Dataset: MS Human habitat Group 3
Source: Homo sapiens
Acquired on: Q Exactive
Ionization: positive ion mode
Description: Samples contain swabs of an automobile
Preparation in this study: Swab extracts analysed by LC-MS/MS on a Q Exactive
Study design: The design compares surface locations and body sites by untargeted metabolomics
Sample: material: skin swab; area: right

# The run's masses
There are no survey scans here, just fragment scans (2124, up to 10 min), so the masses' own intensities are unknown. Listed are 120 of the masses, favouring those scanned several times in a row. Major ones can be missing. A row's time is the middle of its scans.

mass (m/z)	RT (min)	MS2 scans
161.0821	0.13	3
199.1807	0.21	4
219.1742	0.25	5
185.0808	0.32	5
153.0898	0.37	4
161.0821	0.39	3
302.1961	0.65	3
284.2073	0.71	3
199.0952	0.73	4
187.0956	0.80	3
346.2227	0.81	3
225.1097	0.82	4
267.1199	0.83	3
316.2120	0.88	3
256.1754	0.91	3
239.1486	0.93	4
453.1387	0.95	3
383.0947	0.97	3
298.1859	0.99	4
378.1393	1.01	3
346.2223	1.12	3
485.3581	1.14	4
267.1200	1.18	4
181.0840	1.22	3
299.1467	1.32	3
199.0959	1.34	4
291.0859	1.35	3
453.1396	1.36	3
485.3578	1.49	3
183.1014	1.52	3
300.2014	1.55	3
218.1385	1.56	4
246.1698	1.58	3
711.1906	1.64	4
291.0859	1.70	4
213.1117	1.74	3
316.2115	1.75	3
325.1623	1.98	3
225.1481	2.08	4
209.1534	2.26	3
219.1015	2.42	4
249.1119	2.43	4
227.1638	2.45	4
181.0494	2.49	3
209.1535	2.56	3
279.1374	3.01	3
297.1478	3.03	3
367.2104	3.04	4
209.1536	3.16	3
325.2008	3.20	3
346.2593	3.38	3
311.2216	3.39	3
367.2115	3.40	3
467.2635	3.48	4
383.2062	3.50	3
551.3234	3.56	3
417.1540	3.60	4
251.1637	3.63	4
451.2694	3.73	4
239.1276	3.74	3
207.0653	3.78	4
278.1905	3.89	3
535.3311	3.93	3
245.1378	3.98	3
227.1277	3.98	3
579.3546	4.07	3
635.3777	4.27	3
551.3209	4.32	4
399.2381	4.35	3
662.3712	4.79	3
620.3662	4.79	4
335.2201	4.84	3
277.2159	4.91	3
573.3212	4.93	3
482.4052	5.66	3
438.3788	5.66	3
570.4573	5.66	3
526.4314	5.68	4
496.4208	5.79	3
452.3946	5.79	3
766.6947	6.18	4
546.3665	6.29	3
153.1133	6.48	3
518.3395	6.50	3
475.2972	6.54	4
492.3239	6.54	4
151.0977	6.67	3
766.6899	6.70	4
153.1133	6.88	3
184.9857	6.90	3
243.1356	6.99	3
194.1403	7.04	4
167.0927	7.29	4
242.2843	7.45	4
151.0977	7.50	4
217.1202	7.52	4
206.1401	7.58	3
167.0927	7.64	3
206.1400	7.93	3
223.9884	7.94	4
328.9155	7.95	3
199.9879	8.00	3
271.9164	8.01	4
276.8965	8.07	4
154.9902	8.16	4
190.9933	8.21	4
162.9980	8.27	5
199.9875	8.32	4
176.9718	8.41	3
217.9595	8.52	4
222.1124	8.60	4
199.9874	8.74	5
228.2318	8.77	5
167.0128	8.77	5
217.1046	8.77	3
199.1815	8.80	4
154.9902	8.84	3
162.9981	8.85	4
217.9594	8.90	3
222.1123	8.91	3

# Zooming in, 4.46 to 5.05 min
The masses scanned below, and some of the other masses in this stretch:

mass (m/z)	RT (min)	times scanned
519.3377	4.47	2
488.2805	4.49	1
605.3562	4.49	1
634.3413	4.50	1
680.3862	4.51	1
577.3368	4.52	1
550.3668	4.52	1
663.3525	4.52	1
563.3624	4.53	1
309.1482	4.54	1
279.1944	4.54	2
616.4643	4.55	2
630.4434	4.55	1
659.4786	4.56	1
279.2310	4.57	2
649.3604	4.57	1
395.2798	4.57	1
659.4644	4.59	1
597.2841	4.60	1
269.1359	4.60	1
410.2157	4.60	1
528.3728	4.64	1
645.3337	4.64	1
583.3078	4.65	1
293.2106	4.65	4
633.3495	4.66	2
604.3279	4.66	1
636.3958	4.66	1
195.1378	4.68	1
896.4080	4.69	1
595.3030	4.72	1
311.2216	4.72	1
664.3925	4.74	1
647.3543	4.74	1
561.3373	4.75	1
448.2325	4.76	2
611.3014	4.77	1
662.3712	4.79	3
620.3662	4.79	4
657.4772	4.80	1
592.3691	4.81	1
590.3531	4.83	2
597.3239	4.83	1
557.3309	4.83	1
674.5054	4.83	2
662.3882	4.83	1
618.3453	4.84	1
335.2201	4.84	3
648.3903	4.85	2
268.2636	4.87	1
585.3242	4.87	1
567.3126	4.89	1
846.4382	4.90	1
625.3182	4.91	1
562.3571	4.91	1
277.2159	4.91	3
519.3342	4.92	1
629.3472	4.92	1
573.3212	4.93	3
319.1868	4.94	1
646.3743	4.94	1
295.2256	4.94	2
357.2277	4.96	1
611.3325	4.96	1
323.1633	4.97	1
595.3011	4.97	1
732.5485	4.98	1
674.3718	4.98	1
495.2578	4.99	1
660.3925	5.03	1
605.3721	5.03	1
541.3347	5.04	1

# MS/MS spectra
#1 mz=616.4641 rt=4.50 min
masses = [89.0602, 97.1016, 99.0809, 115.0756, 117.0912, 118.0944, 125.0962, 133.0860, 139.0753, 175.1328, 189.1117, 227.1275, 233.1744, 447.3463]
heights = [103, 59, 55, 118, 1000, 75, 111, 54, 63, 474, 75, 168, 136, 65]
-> Tentatively PPG (10), CC(O)COC(C)COC(C)COC(C)COC(C)COC(C)COC(C)COC(C)COC(C)COC(C)CO (C30H62O11, [M+NH4]+).
Possible structures for C30H62O11 [M+NH4]+ (probability):
  PPG (10), CC(O)COC(C)COC(C)COC(C)COC(C)COC(C)COC(C)COC(C)COC(C)COC(C)CO, p=67%
  CC(O)COC(C)COC(C)COC(C)COC(C)COCC(C)OCC(C)OCC(C)OCC(C)OCC(C)O, p=7%
  not listed, p=26%
Fragment ions:
  233.1744 C12H25O4+
  227.1275 C12H19O4+
  189.1117 C9H17O4+
  175.1328 C9H19O3+
  139.0753 C8H11O2+
  117.0912 C6H13O2+
  115.0756 C6H11O2+
  99.0809 C6H11O+
  97.1016 C7H13+
  89.0602 C4H9O2+

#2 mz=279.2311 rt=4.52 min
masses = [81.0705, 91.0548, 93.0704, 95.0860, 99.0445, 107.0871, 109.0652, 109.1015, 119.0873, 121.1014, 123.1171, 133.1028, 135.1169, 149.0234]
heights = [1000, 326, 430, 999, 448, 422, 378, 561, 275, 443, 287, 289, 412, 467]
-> Formula candidates: C18H31O2+ 0.60. Under C18H31O2+: assigned product ions: 135.1169 C10H15+, 123.1171 C9H15+, 109.1015 C8H13+, 109.0652 C7H9O+, 99.0445 C5H7O2+, 95.0860 C7H11+, 93.0704 C7H9+, 91.0548 C7H7+, 81.0705 C6H9+. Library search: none.

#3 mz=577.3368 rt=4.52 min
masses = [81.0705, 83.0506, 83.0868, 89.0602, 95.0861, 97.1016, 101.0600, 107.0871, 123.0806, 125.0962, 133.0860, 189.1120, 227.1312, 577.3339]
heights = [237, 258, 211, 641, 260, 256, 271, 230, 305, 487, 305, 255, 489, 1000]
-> Low-mass fragments fit 101.0600 C5H9O2+, 97.1016 C7H13+, 95.0861 C7H11+, 89.0602 C4H9O2+, 81.0705 C6H9+. Formula: undetermined. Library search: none.

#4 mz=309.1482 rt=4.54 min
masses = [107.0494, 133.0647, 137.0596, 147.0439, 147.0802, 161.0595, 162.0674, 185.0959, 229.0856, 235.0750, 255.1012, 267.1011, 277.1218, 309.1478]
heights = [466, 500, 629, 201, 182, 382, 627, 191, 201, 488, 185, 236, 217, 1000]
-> Composition C20H21O3+; not identified further.
Fragment ions:
  309.1478 C20H21O3+ precursor
  277.1218 C19H17O2+
  267.1011 C17H15O3+
  255.1012 C16H15O3+
  235.0750 C16H11O2+
  229.0856 C14H13O3+
  185.0959 C13H13O+
  162.0674 C10H10O2+•
  161.0595 C10H9O2+
  147.0802 C10H11O+
  147.0439 C9H7O2+
  137.0596 C8H9O2+
  133.0647 C9H9O+
  107.0494 C7H7O+

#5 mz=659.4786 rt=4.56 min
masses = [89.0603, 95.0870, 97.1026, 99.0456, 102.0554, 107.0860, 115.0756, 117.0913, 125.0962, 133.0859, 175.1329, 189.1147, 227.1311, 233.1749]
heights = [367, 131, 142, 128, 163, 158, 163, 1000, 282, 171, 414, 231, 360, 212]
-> Low-mass fragments fit 117.0913 C6H13O2+, 115.0756 C6H11O2+, 107.0860 C8H11+, 102.0554 C4H8NO2+, 89.0603 C4H9O2+. Formula: undetermined. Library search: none.

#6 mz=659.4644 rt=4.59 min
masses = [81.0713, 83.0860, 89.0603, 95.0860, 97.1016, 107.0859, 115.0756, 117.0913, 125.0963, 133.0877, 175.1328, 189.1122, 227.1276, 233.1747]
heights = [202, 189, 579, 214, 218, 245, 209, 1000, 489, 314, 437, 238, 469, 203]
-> Low-mass fragments fit 117.0913 C6H13O2+, 115.0756 C6H11O2+, 107.0859 C8H11+, 97.1016 C7H13+, 95.0860 C7H11+, 89.0603 C4H9O2+, 83.0860 C6H11+. Formula: undetermined. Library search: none.

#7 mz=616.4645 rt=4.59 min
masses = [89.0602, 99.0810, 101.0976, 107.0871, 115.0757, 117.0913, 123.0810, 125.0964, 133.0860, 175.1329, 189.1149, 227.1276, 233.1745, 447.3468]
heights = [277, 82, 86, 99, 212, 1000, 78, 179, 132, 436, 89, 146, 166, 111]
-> Likely PPG (10), CC(O)COC(C)COC(C)COC(C)COC(C)COC(C)COC(C)COC(C)COC(C)COC(C)CO or a close isomer (C30H62O11, [M+NH4]+). Likely class: Organooxygen compounds.
Possible structures for C30H62O11 [M+NH4]+ (probability):
  PPG (10), CC(O)COC(C)COC(C)COC(C)COC(C)COC(C)COC(C)COC(C)COC(C)COC(C)CO, p=45%
  CC(O)COC(C)COC(C)COC(C)COC(C)COCC(C)OCC(C)OCC(C)OCC(C)OCC(C)O, p=5%
  not listed, p=50%
Fragment ions:
  233.1745 C12H25O4+
  227.1276 C12H19O4+
  175.1329 C9H19O3+
  117.0913 C6H13O2+
  115.0757 C6H11O2+
  99.0810 C6H11O+
  89.0602 C4H9O2+

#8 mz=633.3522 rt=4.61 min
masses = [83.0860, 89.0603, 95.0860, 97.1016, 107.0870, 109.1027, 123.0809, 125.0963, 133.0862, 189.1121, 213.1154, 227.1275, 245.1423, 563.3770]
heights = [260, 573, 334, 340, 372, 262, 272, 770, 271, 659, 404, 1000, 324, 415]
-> Low-mass fragments fit 97.1016 C7H13+, 95.0860 C7H11+, 89.0603 C4H9O2+, 83.0860 C6H11+. Formula: undetermined. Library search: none.

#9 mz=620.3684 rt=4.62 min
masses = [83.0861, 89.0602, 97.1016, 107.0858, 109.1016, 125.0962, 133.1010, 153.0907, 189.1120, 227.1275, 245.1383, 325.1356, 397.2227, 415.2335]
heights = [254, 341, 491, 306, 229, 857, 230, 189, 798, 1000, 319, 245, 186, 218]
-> Low-mass fragments fit 109.1016 C8H13+, 107.0858 C8H11+, 97.1016 C7H13+, 89.0602 C4H9O2+, 83.0861 C6H11+. Formula candidates: C32H56NNaO7P+ 0.08. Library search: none.

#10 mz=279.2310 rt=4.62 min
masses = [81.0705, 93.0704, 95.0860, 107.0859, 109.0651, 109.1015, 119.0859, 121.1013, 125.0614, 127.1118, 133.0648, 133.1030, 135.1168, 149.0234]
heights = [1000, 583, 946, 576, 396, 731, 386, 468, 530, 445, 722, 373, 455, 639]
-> [M+H]+ of C18H30O2. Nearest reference: FA 18:3; the fit is partial. Compound class: fatty acid.
Fragment ions:
  135.1168 C10H15+
  119.0859 C9H11+
  109.1015 C8H13+
  109.0651 C7H9O+
  107.0859 C8H11+
  95.0860 C7H11+
  93.0704 C7H9+
  81.0705 C6H9+

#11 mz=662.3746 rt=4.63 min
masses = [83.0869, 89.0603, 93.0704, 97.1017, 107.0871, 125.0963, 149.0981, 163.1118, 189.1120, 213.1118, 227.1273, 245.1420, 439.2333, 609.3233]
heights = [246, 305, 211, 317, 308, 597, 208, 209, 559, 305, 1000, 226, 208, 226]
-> Low-mass fragments fit 163.1118 C11H15O+, 97.1017 C7H13+, 93.0704 C7H9+, 89.0603 C4H9O2+. Formula: undetermined. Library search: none.

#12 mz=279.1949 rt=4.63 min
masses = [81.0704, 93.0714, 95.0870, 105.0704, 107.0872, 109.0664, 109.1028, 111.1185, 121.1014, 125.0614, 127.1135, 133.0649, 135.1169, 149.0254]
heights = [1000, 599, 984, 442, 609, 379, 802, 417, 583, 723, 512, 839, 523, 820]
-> Low-mass fragments fit 135.1169 C10H15+, 105.0704 C8H9+, 81.0704 C6H9+. Formula: undetermined. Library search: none.

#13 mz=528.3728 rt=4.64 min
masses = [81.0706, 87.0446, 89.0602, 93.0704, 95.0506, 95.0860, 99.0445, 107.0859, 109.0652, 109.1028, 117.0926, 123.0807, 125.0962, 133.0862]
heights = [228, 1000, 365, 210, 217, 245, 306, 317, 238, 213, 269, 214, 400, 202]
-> Low-mass fragments fit 109.0652 C7H9O+, 107.0859 C8H11+, 99.0445 C5H7O2+, 95.0860 C7H11+, 93.0704 C7H9+, 89.0602 C4H9O2+, 87.0446 C4H7O2+, 81.0706 C6H9+. Formula candidates: C25H54NO10+ 0.18. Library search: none.

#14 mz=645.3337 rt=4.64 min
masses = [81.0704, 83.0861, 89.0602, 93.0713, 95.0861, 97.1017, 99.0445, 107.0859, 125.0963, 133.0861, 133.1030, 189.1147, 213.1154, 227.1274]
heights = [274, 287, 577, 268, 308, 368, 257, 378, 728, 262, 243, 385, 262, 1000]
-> Low-mass fragments fit 107.0859 C8H11+, 99.0445 C5H7O2+, 97.1017 C7H13+, 95.0861 C7H11+, 89.0602 C4H9O2+, 83.0861 C6H11+, 81.0704 C6H9+. Formula: undetermined. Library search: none.

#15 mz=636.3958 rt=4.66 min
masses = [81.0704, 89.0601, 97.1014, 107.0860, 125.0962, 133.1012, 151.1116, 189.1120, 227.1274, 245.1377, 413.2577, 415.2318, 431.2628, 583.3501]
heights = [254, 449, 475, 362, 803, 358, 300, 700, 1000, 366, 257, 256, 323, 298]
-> Tentative composition C31H58NO12+.
Fragment ions:
  583.3501 C31H51O10+
  415.2318 C21H35O8+
  227.1274 C12H19O4+
  189.1120 C9H17O4+
  151.1116 C10H15O+
  107.0860 C8H11+
  97.1014 C7H13+
  89.0601 C4H9O2+
  81.0704 C6H9+

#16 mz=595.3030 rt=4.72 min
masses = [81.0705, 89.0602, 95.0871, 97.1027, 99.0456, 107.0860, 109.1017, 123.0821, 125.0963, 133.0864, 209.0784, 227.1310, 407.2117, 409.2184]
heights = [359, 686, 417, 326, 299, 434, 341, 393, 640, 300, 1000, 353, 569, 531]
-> Low-mass fragments fit 109.1017 C8H13+, 107.0860 C8H11+, 89.0602 C4H9O2+, 81.0705 C6H9+. Formula: undetermined. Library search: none.

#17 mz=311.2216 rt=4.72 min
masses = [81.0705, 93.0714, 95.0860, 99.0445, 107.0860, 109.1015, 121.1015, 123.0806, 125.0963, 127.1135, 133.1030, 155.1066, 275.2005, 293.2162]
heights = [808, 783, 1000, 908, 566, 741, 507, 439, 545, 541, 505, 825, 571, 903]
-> Composition C18H31O4+; not identified further.
Fragment ions:
  275.2005 C18H27O2+
  155.1066 C9H15O2+
  109.1015 C8H13+
  107.0860 C8H11+
  99.0445 C5H7O2+
  95.0860 C7H11+
  81.0705 C6H9+

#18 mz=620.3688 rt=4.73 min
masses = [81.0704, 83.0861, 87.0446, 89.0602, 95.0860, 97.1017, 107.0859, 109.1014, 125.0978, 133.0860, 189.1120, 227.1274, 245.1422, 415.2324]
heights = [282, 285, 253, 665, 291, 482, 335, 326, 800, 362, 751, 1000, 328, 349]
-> Low-mass fragments fit 109.1014 C8H13+, 107.0859 C8H11+, 97.1017 C7H13+, 95.0860 C7H11+, 89.0602 C4H9O2+, 87.0446 C4H7O2+, 83.0861 C6H11+, 81.0704 C6H9+. Formula: undetermined. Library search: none.

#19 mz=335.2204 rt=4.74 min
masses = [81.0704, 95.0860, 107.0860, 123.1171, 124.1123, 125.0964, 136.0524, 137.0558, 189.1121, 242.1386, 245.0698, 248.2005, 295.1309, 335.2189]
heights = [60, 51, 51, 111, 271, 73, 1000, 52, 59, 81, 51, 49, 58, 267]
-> Tentative composition C20H31O4+. This scan alone may not settle the call.
Possible structures for C20H30O4 [M+H]+ (probability):
  C=CC1(C)CC(O)C2(CCC3C(C)(C(=O)O)CCCC3(C)C2=O)C1, p=15%
  CC1(C(=O)O)CCCC2(C)C3CCC4CC3(CCC12)CC4C(=O)O, p=6%
  Agathic acid, C=C1CCC2C(C)(C(=O)O)CCCC2(C)C1CCC(C)=CC(=O)O, p=3%
  CC12CCC3C4(C)CCCC(C)(C(=O)O)C4CCC3(C1)C(O)C2=O, p=3%
  not listed, p=73%
Fragment ions:
  335.2189 C20H31O4+ precursor
  189.1121 C9H17O4+
  136.0524 C8H8O2+•
  123.1171 C9H15+
  107.0860 C8H11+
  95.0860 C7H11+
  81.0704 C6H9+

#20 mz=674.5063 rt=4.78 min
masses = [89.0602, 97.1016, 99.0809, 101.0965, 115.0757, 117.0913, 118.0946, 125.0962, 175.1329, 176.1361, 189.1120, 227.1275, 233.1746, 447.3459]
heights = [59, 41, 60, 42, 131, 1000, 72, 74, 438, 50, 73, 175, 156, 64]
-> Tentatively PPG (11), CC(O)COC(C)COC(C)COC(C)COC(C)COC(C)COC(C)COC(C)COC(C)COC(C)COC(C)CO (C33H68O12, [M+NH4]+).
Possible structures for C33H68O12 [M+NH4]+ (probability):
  PPG (11), CC(O)COC(C)COC(C)COC(C)COC(C)COC(C)COC(C)COC(C)COC(C)COC(C)COC(C)CO, p=67%
  not listed, p=33%
Fragment ions:
  233.1746 C12H25O4+
  227.1275 C12H19O4+
  189.1120 C9H17O4+
  175.1329 C9H19O3+
  117.0913 C6H13O2+
  115.0757 C6H11O2+
  101.0965 C6H13O+
  99.0809 C6H11O+
  97.1016 C7H13+
  89.0602 C4H9O2+

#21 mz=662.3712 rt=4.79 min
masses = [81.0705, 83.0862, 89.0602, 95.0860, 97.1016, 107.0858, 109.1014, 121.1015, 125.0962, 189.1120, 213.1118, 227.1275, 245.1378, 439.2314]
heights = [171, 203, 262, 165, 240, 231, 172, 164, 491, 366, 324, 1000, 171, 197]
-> Low-mass fragments fit 109.1014 C8H13+, 107.0858 C8H11+, 97.1016 C7H13+, 95.0860 C7H11+, 89.0602 C4H9O2+, 83.0862 C6H11+, 81.0705 C6H9+. Formula: undetermined. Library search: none.

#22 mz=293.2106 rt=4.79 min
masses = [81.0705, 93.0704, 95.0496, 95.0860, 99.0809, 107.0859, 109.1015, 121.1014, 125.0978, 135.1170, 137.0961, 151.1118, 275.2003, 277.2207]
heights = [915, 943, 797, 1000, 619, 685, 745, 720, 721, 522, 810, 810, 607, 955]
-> Losses from the precursor: H2O to 275.2003. Low-mass fragments fit 151.1118 C10H15O+, 137.0961 C9H13O+, 135.1170 C10H15+, 109.1015 C8H13+, 107.0859 C8H11+, 99.0809 C6H11O+, 95.0860 C7H11+, 95.0496 C6H7O+, 93.0704 C7H9+, 81.0705 C6H9+. Formula: undetermined. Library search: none.

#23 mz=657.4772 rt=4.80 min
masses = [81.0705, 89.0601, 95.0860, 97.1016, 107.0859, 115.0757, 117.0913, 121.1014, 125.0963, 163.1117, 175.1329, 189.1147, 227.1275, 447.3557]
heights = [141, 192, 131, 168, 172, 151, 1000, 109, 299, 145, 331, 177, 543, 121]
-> Appears at about the same time as scan 20, and the two masses fit one molecule, C33H68O12, as [M+NH4]+ there and [M+H]+ here. [M+H]+ of C33H68O12, probably PPG (11), CC(O)COC(C)COC(C)COC(C)COC(C)COC(C)COC(C)COC(C)COC(C)COC(C)COC(C)CO. This scan alone may not settle the call.
Possible structures for C33H68O12 [M+H]+ (probability):
  PPG (11), CC(O)COC(C)COC(C)COC(C)COC(C)COC(C)COC(C)COC(C)COC(C)COC(C)COC(C)CO, p=82%
  not listed, p=18%
Fragment ions:
  227.1275 C12H19O4+
  175.1329 C9H19O3+
  163.1117 C11H15O+
  117.0913 C6H13O2+
  115.0757 C6H11O2+
  107.0859 C8H11+
  97.1016 C7H13+
  95.0860 C7H11+
  89.0601 C4H9O2+
  81.0705 C6H9+

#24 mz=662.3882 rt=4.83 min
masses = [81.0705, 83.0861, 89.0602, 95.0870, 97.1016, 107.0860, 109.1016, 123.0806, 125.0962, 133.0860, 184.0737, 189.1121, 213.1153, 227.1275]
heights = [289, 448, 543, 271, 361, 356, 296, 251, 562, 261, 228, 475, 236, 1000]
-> Low-mass fragments fit 109.1016 C8H13+, 107.0860 C8H11+, 97.1016 C7H13+, 89.0602 C4H9O2+, 83.0861 C6H11+, 81.0705 C6H9+. Formula candidates: C36H56NO10+ 0.35. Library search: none.

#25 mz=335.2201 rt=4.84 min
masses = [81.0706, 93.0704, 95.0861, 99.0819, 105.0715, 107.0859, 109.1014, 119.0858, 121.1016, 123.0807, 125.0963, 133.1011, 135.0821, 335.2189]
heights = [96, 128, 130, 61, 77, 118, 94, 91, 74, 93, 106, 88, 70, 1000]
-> Low-mass fragments fit 119.0858 C9H11+, 109.1014 C8H13+, 107.0859 C8H11+, 95.0861 C7H11+, 93.0704 C7H9+, 81.0706 C6H9+. Formula candidates: C20H31O4+ 0.18. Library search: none.

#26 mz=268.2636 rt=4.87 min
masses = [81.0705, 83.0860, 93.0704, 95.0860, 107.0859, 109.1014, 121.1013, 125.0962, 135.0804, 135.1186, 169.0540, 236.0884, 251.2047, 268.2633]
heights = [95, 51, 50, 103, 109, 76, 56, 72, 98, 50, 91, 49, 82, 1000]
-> Formula candidates: C17H34NO+ 0.60. Under C17H34NO+: fragments: 109.1014 C8H13+, 107.0859 C8H11+, 95.0860 C7H11+, 93.0704 C7H9+, 83.0860 C6H11+, 81.0705 C6H9+. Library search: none.

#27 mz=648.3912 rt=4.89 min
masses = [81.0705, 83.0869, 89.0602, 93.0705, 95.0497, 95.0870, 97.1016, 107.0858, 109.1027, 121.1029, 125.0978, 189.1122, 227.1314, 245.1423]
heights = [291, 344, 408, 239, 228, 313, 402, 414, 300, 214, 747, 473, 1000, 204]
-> Tentative composition C32H58NO12+.
Fragment ions:
  245.1423 C15H19NO2+•
  227.1314 C15H17NO+•
  189.1122 C9H17O4+
  107.0858 C8H11+
  97.1016 C7H13+
  95.0497 C6H7O+
  93.0705 C7H9+
  89.0602 C4H9O2+
  81.0705 C6H9+

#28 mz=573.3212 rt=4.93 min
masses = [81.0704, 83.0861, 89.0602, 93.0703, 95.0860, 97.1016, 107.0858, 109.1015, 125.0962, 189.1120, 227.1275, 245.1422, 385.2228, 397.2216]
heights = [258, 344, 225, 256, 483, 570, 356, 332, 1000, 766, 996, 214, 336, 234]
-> Low-mass fragments fit 109.1015 C8H13+, 107.0858 C8H11+, 97.1016 C7H13+, 95.0860 C7H11+, 93.0703 C7H9+, 89.0602 C4H9O2+, 83.0861 C6H11+, 81.0704 C6H9+. Formula: undetermined. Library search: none.

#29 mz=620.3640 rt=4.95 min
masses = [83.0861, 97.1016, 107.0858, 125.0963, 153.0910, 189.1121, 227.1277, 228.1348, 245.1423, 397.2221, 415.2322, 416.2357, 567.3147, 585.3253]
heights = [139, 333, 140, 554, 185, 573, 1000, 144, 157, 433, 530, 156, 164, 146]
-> Tentative composition C30H54NO12+.
Fragment ions:
  415.2322 C21H35O8+
  397.2221 C21H33O7+
  245.1423 C15H19NO2+•
  227.1277 C12H19O4+
  189.1121 C9H17O4+
  153.0910 C9H13O2+
  107.0858 C8H11+
  97.1016 C7H13+
  83.0861 C6H11+

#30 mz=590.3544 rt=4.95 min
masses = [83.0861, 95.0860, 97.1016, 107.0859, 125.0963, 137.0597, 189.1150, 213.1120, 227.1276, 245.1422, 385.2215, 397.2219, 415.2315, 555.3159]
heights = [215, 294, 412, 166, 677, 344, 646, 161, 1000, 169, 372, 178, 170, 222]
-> Tentative composition C29H52NO11+. This scan alone may not settle the call.
Fragment ions:
  555.3159 C29H47O10+
  397.2219 C21H33O7+
  385.2215 C20H33O7+
  245.1422 C15H19NO2+•
  227.1276 C12H19O4+
  213.1120 C11H17O4+
  189.1150 C12H15NO+•
  137.0597 C8H9O2+
  107.0859 C8H11+
  97.1016 C7H13+
  95.0860 C7H11+
  83.0861 C6H11+

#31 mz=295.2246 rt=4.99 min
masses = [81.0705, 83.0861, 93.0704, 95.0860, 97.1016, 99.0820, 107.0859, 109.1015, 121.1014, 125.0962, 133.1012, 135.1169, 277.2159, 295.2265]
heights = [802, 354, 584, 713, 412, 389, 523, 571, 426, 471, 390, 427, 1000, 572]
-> Losses from the precursor: H2O to 277.2159. Low-mass fragments fit 97.1016 C7H13+, 95.0860 C7H11+, 93.0704 C7H9+, 83.0861 C6H11+, 81.0705 C6H9+. Formula: undetermined. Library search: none.

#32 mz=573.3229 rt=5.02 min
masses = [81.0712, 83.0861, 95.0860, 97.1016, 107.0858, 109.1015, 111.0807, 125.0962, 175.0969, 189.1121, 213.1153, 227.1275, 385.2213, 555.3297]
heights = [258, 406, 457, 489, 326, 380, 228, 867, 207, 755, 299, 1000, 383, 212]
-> Tentative composition C25H45N6O9+. The call may need more than this one scan.
Fragment ions:
  227.1275 C12H19O4+
  213.1153 C14H15NO+•
  189.1121 C9H17O4+
  175.0969 C8H15O4+
  111.0807 C7H11O+
  109.1015 C8H13+
  107.0858 C8H11+
  97.1016 C7H13+
  95.0860 C7H11+
  83.0861 C6H11+

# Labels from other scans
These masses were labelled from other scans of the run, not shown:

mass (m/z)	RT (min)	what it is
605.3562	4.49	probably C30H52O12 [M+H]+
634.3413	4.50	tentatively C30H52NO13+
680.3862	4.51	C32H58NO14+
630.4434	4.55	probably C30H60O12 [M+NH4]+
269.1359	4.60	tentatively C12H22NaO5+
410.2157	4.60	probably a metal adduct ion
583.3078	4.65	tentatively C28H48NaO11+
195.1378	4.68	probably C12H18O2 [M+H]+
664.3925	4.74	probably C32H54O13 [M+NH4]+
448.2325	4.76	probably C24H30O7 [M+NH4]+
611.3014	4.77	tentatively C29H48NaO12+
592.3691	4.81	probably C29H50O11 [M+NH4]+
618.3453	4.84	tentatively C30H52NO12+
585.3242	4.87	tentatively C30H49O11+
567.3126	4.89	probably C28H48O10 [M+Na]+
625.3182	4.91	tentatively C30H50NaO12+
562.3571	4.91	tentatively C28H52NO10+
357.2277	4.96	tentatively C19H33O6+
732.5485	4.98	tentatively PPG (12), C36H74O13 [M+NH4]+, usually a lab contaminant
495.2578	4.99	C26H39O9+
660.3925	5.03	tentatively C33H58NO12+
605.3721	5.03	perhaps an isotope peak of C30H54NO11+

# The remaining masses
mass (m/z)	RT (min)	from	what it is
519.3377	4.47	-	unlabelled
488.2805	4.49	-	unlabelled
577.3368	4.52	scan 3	unlabelled
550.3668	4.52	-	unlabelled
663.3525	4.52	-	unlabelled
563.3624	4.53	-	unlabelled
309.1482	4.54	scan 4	C20H21O3+
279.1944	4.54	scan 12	unlabelled
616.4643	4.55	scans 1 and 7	likely PPG (10) or an isomer, C30H62O11 [M+NH4]+, usually a lab contaminant
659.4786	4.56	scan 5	unlabelled
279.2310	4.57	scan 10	tentatively FA 18:3 or an isomer, C18H30O2 [M+H]+
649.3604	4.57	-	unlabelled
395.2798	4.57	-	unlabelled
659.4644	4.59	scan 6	unlabelled
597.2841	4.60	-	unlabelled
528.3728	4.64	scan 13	unlabelled
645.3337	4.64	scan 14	unlabelled
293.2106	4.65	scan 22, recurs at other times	unlabelled (perhaps background, or a peak's tail)
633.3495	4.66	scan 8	unlabelled
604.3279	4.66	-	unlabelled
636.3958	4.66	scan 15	tentatively C31H58NO12+
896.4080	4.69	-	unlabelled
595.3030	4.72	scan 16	unlabelled
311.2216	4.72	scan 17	C18H31O4+
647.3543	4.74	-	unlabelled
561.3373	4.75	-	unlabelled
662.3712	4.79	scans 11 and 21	unlabelled
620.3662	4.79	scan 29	tentatively C30H54NO12+
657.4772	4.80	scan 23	likely PPG (11), C33H68O12 [M+H]+, usually a lab contaminant
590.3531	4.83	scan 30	tentatively C29H52NO11+
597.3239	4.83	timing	probably [M+Na]+ of the molecule that gives 592.3691 (C29H50O11)
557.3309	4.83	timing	probably [M+H-H2O]+ of the molecule that gives 592.3691 (C29H50O11)
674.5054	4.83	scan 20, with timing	probably [M+NH4]+ of the molecule that gives 657.4772 (likely PPG (11)), usually a lab contaminant
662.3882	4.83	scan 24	unlabelled
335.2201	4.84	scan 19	tentatively C20H31O4+
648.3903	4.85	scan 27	tentatively C32H58NO12+
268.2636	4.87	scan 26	unlabelled
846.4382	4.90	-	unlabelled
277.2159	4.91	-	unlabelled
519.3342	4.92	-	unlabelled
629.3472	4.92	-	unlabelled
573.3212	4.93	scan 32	tentatively C25H45N6O9+
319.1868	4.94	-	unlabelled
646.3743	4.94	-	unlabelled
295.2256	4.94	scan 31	unlabelled
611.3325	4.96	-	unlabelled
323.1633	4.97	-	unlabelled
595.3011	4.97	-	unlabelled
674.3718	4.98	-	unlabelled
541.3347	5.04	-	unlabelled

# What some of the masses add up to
- At 4.80 min, 2 masses probably come from one molecule, likely PPG (11) (C33H68O12), usually a lab contaminant: 657.4772 [M+H]+ and 674.5054 [M+NH4]+.
- At 4.81 min, 3 masses probably come from one molecule, C29H50O11: 592.3691 [M+NH4]+, 597.3239 [M+Na]+ and 557.3309 [M+H-H2O]+.